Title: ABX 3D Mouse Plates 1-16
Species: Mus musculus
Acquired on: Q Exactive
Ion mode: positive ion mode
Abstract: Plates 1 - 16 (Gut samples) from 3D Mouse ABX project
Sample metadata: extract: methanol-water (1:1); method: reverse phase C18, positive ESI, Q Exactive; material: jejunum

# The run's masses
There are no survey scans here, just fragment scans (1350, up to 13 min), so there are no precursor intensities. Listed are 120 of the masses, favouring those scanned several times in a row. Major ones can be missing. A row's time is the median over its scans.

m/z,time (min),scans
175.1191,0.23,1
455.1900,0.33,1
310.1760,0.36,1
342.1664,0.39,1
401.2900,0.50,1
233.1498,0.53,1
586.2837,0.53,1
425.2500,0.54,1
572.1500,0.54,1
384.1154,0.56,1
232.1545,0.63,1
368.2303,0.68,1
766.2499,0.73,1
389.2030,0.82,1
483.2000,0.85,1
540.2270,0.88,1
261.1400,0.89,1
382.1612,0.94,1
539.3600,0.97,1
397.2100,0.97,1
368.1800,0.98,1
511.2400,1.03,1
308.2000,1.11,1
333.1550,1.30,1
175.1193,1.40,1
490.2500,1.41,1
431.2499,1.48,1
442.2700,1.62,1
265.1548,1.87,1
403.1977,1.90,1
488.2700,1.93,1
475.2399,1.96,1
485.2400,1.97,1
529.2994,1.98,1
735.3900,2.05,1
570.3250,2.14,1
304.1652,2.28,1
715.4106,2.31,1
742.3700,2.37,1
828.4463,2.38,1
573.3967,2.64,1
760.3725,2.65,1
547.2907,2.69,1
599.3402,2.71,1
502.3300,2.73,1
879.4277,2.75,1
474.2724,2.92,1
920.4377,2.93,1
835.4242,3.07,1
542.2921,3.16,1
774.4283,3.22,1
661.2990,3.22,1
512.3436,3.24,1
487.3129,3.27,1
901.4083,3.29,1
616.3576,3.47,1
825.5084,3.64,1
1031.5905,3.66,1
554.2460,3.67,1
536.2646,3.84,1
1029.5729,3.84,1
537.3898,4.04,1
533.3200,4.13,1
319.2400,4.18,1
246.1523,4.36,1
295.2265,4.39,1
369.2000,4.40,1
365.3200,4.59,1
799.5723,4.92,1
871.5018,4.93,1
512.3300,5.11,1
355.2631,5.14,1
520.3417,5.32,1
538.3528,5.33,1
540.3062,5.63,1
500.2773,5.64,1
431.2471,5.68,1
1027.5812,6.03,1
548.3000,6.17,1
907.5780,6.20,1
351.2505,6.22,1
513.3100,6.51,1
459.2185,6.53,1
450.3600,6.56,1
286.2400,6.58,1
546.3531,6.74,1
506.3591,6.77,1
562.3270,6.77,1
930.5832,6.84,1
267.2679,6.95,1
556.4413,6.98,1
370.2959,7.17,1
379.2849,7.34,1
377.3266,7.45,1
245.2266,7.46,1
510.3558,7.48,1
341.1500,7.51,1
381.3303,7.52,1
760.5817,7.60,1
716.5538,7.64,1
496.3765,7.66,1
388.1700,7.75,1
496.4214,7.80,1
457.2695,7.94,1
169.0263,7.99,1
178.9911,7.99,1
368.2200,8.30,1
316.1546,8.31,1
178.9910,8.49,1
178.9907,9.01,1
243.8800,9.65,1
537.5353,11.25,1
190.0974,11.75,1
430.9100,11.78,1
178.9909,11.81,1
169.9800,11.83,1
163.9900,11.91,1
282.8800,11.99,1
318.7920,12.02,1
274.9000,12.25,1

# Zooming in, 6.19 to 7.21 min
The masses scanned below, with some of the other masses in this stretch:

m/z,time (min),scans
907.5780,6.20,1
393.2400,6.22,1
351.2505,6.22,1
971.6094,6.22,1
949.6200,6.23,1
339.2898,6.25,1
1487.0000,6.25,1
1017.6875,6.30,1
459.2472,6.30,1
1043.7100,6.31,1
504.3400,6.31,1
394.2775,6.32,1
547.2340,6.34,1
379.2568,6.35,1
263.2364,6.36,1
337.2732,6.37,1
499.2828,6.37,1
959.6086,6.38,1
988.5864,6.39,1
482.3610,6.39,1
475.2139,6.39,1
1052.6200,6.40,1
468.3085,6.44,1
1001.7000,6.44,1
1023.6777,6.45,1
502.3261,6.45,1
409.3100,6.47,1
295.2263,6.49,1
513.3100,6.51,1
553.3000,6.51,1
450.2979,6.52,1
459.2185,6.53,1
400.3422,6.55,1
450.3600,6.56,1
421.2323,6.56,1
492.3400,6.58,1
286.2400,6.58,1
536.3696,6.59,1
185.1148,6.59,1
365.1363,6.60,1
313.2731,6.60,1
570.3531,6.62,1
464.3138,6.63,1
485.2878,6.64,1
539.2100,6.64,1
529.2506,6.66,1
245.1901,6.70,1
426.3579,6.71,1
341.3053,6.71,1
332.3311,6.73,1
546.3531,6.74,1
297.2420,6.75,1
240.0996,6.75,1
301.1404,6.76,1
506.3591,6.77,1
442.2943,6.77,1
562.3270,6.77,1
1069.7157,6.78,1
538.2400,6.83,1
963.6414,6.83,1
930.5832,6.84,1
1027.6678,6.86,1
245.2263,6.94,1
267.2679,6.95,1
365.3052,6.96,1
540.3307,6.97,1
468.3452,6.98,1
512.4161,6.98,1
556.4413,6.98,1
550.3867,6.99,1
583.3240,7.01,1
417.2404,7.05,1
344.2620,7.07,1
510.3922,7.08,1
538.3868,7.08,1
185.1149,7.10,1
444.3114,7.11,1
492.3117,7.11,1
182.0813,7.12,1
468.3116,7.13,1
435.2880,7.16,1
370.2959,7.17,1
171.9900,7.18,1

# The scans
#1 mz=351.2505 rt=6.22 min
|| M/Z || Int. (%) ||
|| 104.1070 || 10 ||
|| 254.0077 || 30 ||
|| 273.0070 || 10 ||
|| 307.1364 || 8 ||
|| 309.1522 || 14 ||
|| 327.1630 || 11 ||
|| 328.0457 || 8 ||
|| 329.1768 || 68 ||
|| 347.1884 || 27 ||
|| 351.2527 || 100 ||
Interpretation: Best ion formula, uncertain: C19H36NaO4+. This scan alone may not settle the call. Some main peaks are unassigned, so the spectrum may be mixed.

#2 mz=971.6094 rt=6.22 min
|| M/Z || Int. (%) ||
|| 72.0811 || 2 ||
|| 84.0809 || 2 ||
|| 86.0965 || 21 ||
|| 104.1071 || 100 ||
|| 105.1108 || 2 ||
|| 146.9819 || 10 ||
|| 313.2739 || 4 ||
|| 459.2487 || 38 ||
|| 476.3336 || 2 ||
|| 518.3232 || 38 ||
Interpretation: Fragments with one fitting formula: 104.1071 C5H14NO+, 86.0965 C5H12N+. Formula: undetermined. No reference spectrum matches.

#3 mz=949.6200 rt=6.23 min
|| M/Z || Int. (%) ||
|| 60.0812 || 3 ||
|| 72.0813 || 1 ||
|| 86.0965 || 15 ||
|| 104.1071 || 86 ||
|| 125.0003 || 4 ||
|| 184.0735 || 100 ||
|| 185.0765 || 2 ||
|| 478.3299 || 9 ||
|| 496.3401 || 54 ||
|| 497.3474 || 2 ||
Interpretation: Fragments with one fitting formula: 104.1071 C5H14NO+, 86.0965 C5H12N+. Formula: undetermined. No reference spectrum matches.

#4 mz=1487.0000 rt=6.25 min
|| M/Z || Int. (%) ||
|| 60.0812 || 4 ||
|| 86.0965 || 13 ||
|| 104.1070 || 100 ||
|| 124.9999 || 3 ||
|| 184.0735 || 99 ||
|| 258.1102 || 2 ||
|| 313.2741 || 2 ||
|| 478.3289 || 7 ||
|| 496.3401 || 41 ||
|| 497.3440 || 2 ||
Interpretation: Fragments with one fitting formula: 104.1070 C5H14NO+, 86.0965 C5H12N+. Formula: undetermined. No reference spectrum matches.

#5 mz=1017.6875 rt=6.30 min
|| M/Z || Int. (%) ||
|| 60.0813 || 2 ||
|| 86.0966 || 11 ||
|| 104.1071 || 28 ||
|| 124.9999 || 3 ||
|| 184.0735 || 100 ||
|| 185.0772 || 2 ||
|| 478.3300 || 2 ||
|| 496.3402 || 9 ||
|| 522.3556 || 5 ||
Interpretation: Fragments with one fitting formula: 104.1071 C5H14NO+, 86.0966 C5H12N+. Formula: undetermined. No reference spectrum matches.

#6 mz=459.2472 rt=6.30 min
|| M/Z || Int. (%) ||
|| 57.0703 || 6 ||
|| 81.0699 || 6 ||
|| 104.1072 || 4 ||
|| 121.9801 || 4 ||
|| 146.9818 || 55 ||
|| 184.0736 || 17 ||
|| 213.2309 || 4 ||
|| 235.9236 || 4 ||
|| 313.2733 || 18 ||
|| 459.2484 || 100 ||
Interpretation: Fragments with one fitting formula: 104.1072 C5H14NO+, 81.0699 C6H9+, 57.0703 C4H9+. Formula: undetermined. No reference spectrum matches.

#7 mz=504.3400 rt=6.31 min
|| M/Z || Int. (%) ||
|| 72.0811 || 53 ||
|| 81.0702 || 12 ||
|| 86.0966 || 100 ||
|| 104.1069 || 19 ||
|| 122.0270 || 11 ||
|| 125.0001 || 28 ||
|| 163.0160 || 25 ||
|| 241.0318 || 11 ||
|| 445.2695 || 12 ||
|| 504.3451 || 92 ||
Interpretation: A weak lead: LPC O-16:0, C24H52NO6P, [M+Na]+. This scan alone may not settle the call.
Peak assignments:
  72.0811 C4H10N+
  81.0702 C6H9+
  86.0966 C5H12N+
  104.1069 C5H14NO+
  445.2695 C21H43NaO6P+ loss of C3H9N
  504.3451 C24H52NNaO6P+ precursor

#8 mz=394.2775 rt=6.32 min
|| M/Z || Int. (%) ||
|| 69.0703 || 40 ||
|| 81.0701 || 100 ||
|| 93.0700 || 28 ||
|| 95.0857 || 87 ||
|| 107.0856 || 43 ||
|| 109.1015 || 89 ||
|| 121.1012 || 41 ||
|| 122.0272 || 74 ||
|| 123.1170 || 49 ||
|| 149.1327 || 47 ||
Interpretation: Tentatively S-geranylgeranyl-cysteine, CC(C)=CCCC(C)=CCCC(C)=CCCC(C)=CCSCC(N)C(=O)O (C23H39NO2S, [M+H]+).
Peak assignments:
  69.0703 C5H9+
  81.0701 C6H9+
  93.0700 C7H9+
  95.0857 C7H11+
  107.0856 C8H11+
  109.1015 C8H13+
  121.1012 C9H13+
  122.0272 C3H8NO2S+
  123.1170 C9H15+
  149.1327 C11H17+
Ranked candidates for C23H39NO2S [M+H]+:
  S-geranylgeranyl-cysteine, CC(C)=CCCC(C)=CCCC(C)=CCCC(C)=CCSCC(N)C(=O)O (58%)
  CC(C)=CCCC(C)=CCC(C=C(C)CCC=C(C)C)SCC(N)C(=O)O (6%)
  CC(C)=CCCC(C)=CCCC(C)=CCCC(C)=CCNC(CS)C(=O)O (5%)
  CC(C)=CCCC(C)=CCCC(C)=CCCC(C)=CCOC(=O)C(N)CS (3%)
  not listed (28%)

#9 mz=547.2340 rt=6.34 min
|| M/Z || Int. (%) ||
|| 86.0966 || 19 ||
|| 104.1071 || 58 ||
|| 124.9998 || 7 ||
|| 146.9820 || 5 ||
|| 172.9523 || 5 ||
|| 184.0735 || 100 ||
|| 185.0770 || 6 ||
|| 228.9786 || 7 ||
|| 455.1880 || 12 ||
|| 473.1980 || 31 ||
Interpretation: Fragments with one fitting formula: 104.1071 C5H14NO+, 86.0966 C5H12N+. Formula: undetermined. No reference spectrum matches.

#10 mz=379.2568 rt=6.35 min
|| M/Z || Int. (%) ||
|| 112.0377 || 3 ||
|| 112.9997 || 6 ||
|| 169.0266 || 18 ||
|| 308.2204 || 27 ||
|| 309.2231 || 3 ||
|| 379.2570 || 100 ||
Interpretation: Best ion formula, uncertain: C19H36N2NaO4+. This scan alone may not settle the call.
Peak assignments:
  112.0377 C3H7NNaO2+
  308.2204 C16H31NNaO3+ loss of C3H5NO
  379.2570 C19H36N2NaO4+ precursor

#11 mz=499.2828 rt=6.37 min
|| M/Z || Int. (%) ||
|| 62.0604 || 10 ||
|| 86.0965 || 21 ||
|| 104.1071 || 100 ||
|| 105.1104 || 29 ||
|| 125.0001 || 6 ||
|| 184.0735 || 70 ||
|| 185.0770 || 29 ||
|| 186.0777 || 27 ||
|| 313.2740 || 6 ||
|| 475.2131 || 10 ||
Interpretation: Fragments with one fitting formula: 104.1071 C5H14NO+, 86.0965 C5H12N+, 62.0604 C2H8NO+. Formula: undetermined. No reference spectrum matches.

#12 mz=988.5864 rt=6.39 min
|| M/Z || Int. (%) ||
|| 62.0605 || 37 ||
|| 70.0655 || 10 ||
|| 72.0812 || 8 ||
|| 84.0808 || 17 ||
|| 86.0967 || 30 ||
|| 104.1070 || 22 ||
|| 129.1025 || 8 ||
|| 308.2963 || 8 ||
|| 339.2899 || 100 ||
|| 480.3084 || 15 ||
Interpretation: Fragments with one fitting formula: 104.1070 C5H14NO+, 86.0967 C5H12N+, 84.0808 C5H10N+, 72.0812 C4H10N+, 70.0655 C4H8N+, 62.0605 C2H8NO+. Formula: undetermined. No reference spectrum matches.

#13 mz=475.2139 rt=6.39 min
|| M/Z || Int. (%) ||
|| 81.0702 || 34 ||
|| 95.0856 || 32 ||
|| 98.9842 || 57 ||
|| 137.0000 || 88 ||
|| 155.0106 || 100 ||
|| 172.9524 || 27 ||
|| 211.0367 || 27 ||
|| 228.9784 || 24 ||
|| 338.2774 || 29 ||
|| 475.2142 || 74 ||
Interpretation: Fragments with one fitting formula: 95.0856 C7H11+, 81.0702 C6H9+. Formula: undetermined. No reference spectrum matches.

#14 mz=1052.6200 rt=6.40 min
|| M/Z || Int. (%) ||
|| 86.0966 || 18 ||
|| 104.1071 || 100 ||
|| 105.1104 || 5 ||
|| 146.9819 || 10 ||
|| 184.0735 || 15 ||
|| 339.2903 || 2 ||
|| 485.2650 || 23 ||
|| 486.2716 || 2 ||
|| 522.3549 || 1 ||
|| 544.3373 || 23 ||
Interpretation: Fragments with one fitting formula: 104.1071 C5H14NO+, 86.0966 C5H12N+. Formula: undetermined. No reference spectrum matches.

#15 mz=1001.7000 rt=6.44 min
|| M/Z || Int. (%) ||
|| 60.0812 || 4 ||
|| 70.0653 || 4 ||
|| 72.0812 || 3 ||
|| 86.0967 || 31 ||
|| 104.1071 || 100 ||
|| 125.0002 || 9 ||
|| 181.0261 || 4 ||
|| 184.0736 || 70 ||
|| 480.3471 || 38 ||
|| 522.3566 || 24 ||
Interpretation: Fragments with one fitting formula: 104.1071 C5H14NO+, 86.0967 C5H12N+. Formula: undetermined. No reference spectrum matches.

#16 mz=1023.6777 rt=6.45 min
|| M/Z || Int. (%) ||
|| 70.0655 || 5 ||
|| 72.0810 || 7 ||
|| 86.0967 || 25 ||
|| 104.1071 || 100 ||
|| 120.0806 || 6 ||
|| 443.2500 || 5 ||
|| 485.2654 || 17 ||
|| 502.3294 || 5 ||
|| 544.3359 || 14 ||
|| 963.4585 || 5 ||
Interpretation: Fragments with one fitting formula: 120.0806 C8H10N+, 104.1071 C5H14NO+, 86.0967 C5H12N+, 72.0810 C4H10N+, 70.0655 C4H8N+. Formula: undetermined. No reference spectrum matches.

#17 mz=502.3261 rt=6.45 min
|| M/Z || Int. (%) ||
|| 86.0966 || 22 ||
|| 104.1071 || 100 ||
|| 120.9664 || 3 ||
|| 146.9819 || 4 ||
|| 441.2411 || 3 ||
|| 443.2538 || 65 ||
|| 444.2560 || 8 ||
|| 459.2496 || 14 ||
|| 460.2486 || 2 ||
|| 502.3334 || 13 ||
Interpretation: C24H50NNaO6P+; most likely C24H50NO6P as [M+Na]+. No structure assigned. Likely class: Glycerophospholipids.
Peak assignments:
  86.0966 C5H12N+
  104.1071 C5H14NO+
  443.2538 C21H41NaO6P+ loss of C3H9N
  502.3334 C24H50NNaO6P+ precursor

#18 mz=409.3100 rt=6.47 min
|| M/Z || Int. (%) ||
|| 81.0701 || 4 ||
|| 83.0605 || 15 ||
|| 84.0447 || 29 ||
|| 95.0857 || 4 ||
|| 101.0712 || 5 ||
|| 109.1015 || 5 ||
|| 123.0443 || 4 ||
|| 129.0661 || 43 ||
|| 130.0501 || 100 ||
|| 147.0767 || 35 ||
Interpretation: Ranked ion formulas (unconfirmed): C20H45N2O4S+ 0.72. The first would be C20H44N2O4S as [M+H]+. Under C20H45N2O4S+: fragments: 147.0767 C5H11N2O3+, 130.0501 C5H8NO3+, 129.0661 C5H9N2O2+, 109.1015 C8H13+, 101.0712 C4H9N2O+, 95.0857 C7H11+, 84.0447 C4H6NO+, 83.0605 C4H7N2+, 81.0701 C6H9+. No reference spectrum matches.

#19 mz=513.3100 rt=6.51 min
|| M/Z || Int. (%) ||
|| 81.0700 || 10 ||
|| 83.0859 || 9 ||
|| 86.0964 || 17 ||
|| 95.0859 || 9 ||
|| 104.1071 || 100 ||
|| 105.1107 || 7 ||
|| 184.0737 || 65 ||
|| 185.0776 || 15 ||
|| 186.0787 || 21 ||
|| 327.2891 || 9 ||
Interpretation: Fragments with one fitting formula: 104.1071 C5H14NO+, 95.0859 C7H11+, 86.0964 C5H12N+, 83.0859 C6H11+, 81.0700 C6H9+. Formula: undetermined. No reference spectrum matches.

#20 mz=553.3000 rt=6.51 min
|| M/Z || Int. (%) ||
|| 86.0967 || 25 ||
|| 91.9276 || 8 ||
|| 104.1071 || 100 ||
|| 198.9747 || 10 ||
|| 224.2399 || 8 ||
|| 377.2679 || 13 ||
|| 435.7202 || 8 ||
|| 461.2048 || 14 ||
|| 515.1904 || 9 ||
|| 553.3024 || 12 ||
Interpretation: Losses from the precursor: C6H8O6 to 377.2679. Fragments with one fitting formula: 104.1071 C5H14NO+, 86.0967 C5H12N+. Formula: undetermined. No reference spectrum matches.

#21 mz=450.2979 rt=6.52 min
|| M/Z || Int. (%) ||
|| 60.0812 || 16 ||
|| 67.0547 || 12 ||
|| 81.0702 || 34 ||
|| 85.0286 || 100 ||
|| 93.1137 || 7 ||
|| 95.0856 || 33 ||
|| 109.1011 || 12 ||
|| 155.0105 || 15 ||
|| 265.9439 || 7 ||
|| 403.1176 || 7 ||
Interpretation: Best ion formula, uncertain: C24H45KNO4+. This ion alone may not settle the call.
Peak assignments:
  60.0812 C3H10N+
  67.0547 C5H7+
  81.0702 C6H9+
  85.0286 C4H5O2+
  95.0856 C7H11+
  109.1011 C8H13+
  155.0105 C5H8KO3+

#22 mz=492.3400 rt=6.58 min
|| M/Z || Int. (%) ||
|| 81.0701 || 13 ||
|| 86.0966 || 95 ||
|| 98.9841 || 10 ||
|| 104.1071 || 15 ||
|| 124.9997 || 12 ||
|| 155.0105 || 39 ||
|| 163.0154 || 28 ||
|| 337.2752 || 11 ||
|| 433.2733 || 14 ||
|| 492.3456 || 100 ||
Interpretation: Fragments with one fitting formula: 104.1071 C5H14NO+, 86.0966 C5H12N+, 81.0701 C6H9+. Formula: undetermined. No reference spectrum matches.

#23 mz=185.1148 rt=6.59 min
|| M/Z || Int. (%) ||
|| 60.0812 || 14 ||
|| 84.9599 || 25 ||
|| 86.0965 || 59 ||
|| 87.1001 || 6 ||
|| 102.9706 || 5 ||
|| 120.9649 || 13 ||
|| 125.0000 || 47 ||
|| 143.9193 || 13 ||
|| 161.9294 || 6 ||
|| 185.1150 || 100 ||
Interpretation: Reads as inorganic or metal-containing ion. This scan alone may not settle the call.

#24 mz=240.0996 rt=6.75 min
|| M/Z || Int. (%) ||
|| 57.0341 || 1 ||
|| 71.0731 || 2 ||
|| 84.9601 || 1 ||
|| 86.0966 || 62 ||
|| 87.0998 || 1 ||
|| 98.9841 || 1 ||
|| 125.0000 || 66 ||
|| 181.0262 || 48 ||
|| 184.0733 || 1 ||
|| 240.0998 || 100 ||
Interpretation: [M]+ of C8H19NO5P; a weak lead is C[N+](C)(C)CCOP(=O)(O)OCCC=O or something close to it. Likely class: Organic phosphoric acids and derivatives.
Peak assignments:
  86.0966 C5H12N+
  125.0000 C2H6O4P+
  181.0262 C5H10O5P+ loss of C3H9N
  240.0998 C8H19NO5P+ precursor

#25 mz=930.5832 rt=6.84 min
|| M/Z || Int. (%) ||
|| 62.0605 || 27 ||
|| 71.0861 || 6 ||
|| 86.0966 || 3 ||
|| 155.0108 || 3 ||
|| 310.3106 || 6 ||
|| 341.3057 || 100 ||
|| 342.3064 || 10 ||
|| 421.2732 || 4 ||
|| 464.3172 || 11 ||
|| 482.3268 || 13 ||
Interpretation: Fragments with one fitting formula: 71.0861 C5H11+, 62.0605 C2H8NO+. Formula: undetermined. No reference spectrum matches.

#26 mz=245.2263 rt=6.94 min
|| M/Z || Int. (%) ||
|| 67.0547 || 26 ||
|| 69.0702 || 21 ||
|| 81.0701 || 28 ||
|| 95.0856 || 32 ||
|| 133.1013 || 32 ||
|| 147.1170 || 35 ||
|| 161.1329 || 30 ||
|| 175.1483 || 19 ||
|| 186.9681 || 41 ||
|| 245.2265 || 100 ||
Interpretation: The ion is C18H29+.
Peak assignments:
  67.0547 C5H7+
  69.0702 C5H9+
  81.0701 C6H9+
  95.0856 C7H11+
  133.1013 C10H13+
  147.1170 C11H15+ loss of C7H14
  161.1329 C12H17+ loss of C6H12
  175.1483 C13H19+ loss of C5H10
  245.2265 C18H29+ precursor
Ranked candidates for C18H30O [M+H-H2O]+:
  octadeca-7,9,12,15-tetraen-6-ol, CCC=CCC=CCC=CC=CC(O)CCCCC (44%)
  octadeca-3,6,10,12-tetraen-9-ol, CCC=CCC=CCC(O)C=CC=CCCCCC (6%)
  octadeca-4,6,9,12-tetraen-3-ol, CCCCCC=CCC=CCC=CC=CC(O)CC (4%)
  not listed (46%)

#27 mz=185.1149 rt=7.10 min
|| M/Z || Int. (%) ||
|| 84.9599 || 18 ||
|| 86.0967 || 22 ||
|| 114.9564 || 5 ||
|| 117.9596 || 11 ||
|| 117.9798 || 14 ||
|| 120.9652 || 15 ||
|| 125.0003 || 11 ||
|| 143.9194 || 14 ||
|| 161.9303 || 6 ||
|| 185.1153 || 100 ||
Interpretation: Reads as inorganic or metal-containing ion.

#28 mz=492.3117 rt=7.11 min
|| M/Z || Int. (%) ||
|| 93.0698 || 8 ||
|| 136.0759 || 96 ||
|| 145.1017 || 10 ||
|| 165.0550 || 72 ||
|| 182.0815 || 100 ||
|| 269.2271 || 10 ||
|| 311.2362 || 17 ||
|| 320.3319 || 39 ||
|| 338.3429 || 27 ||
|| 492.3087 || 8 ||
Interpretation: A weak lead: FA 22:6 amide of tyrosine, C31H41NO4, [M+H]+.
Peak assignments:
  93.0698 C7H9+
  136.0759 C8H10NO+
  145.1017 C11H13+
  165.0550 C9H9O3+
  182.0815 C9H12NO3+
  269.2271 C20H29+
  311.2362 C22H31O+
  492.3087 C31H42NO4+ precursor

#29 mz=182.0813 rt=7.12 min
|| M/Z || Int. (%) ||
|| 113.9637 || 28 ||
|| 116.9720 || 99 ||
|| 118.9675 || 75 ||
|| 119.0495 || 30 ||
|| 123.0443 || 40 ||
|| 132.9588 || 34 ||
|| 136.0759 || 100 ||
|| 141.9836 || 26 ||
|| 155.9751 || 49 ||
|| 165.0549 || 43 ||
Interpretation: Tentatively Tyrosine, NC(Cc1ccc(O)cc1)C(=O)O (C9H11NO3, [M+H]+). Some main peaks are unassigned, so the spectrum may be mixed.

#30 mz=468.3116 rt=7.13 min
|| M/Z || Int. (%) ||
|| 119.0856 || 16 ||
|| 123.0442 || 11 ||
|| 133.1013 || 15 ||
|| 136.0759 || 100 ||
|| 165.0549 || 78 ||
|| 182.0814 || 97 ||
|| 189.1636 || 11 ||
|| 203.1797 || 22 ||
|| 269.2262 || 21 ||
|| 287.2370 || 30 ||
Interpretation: Lipid FA 20:4 amide of tyrosine (C29H41NO4, [M+H]+), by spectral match.
Peak assignments:
  119.0856 C9H11+
  123.0442 C7H7O2+
  133.1013 C10H13+
  136.0759 C8H10NO+
  165.0549 C9H9O3+
  182.0814 C9H12NO3+
  189.1636 C14H21+
  203.1797 C15H23+
  269.2262 C20H29+
  287.2370 C20H31O+

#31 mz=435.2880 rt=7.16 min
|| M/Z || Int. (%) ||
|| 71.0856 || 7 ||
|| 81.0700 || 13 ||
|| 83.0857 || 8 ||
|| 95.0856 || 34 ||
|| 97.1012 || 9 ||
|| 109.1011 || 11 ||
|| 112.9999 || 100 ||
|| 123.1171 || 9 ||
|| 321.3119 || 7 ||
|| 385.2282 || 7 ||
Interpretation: Best ion formula, uncertain: C22H44O6P+.
Peak assignments:
  71.0856 C5H11+
  81.0700 C6H9+
  83.0857 C6H11+
  95.0856 C7H11+
  97.1012 C7H13+
  109.1011 C8H13+
  112.9999 CH6O4P+
  123.1171 C9H15+
Ranked candidates for C22H43O6P [M+H]+:
  CCCCCC=CCC=CCCCCCCCCOCC(O)COP(=O)(O)OC (in silico) (20%)
  not listed (80%)

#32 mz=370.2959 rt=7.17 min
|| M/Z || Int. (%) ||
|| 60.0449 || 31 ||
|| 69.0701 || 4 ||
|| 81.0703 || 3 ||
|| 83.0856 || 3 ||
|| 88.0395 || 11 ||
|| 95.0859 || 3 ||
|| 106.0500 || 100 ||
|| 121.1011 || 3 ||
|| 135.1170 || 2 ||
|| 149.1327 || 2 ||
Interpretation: The ion is C21H40NO4+.
Peak assignments:
  60.0449 C2H6NO+
  88.0395 C3H6NO2+
  106.0500 C3H8NO3+

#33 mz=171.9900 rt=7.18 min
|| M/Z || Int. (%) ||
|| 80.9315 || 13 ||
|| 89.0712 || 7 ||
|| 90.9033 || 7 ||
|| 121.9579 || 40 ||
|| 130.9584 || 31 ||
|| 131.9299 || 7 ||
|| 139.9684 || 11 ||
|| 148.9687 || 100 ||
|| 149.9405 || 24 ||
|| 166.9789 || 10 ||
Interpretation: Reads as inorganic or metal-containing ion.

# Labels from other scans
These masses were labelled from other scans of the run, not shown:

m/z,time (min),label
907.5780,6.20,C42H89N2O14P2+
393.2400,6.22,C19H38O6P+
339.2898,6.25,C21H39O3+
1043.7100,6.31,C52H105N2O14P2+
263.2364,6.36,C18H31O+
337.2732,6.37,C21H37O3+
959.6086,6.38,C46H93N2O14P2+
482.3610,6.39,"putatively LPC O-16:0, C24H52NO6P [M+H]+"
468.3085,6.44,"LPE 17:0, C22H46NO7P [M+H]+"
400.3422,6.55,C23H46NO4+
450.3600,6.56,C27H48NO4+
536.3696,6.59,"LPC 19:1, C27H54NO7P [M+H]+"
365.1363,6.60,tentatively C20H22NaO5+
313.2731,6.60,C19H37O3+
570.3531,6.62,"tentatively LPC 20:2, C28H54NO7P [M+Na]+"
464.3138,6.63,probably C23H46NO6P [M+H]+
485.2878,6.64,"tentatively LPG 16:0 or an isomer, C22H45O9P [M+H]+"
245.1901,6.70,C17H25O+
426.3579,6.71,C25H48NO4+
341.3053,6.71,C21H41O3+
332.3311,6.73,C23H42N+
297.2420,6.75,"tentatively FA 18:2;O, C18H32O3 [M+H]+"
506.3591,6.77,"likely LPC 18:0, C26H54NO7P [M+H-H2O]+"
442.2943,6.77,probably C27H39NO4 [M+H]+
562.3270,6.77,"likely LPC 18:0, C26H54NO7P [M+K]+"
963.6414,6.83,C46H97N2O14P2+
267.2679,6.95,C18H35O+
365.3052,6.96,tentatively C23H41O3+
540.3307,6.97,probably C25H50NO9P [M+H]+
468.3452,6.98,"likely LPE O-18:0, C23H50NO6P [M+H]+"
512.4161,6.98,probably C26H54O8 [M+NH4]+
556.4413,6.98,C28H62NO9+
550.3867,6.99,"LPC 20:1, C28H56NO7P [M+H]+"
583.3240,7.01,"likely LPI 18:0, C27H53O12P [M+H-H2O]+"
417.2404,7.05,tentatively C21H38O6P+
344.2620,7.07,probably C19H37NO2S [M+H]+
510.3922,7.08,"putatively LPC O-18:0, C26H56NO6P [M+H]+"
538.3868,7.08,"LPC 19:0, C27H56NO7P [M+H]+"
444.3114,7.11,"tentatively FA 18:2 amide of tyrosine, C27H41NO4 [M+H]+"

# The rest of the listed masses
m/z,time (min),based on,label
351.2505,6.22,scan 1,tentatively C19H36NaO4+ (the spectrum may be mixed)
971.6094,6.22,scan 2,no label
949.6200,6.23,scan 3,no label
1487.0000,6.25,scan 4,no label
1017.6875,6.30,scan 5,no label
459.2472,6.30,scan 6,no label
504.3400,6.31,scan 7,"tentatively LPC O-16:0, C24H52NO6P [M+Na]+"
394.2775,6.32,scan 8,"tentatively S-geranylgeranyl-cysteine, C23H39NO2S [M+H]+"
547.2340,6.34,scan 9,no label
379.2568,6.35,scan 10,tentatively C19H36N2NaO4+
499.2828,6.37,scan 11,no label
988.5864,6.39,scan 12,no label
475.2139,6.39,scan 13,no label
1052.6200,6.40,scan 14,no label
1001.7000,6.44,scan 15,no label
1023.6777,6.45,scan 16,no label
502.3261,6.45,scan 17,probably C24H50NO6P [M+Na]+
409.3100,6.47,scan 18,no label
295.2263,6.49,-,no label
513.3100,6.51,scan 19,no label
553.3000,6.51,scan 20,no label
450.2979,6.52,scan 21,tentatively C24H45KNO4+
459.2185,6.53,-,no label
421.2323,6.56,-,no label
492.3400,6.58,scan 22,no label
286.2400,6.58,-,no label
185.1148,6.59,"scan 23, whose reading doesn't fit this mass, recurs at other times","no label (perhaps background, or a peak's tail)"
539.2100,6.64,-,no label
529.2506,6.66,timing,probably [M+2Na-H]+ of the molecule that gives 485.2878 (tentatively LPG 16:0 or an isomer)
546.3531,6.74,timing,probably [M+Na]+ of the molecule that gives 562.3270 (likely LPC 18:0)
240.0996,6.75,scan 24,"tentatively C[N+](C)(C)CCOP(=O)(O)OCCC=O or an isomer, C8H19NO5P [M]+"
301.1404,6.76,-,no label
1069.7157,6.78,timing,probably [2M+Na]+ of the molecule that gives 562.3270 (likely LPC 18:0)
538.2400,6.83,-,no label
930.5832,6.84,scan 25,no label
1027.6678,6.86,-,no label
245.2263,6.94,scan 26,C18H29+
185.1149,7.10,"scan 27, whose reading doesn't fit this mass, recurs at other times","no label (perhaps background, or a peak's tail)"
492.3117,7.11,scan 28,"tentatively FA 22:6 amide of tyrosine, C31H41NO4 [M+H]+"
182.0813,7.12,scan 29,"tentatively Tyrosine, C9H11NO3 [M+H]+ (the spectrum may be mixed)"
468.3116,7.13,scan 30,"putatively FA 20:4 amide of tyrosine, C29H41NO4 [M+H]+"
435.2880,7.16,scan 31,tentatively C22H44O6P+
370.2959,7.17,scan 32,C21H40NO4+
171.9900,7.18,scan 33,probably an inorganic or metal-containing ion

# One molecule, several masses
- At 6.64 min, 2 masses probably come from one molecule, tentatively LPG 16:0 or an isomer (C22H45O9P): 485.2878 [M+H]+ and 529.2506 [M+2Na-H]+.
- At 6.77 min, 3 masses probably come from one molecule, likely LPC 18:0 (C26H54NO7P): 562.3270 [M+K]+, 546.3531 [M+Na]+ and 1069.7157 [2M+Na]+.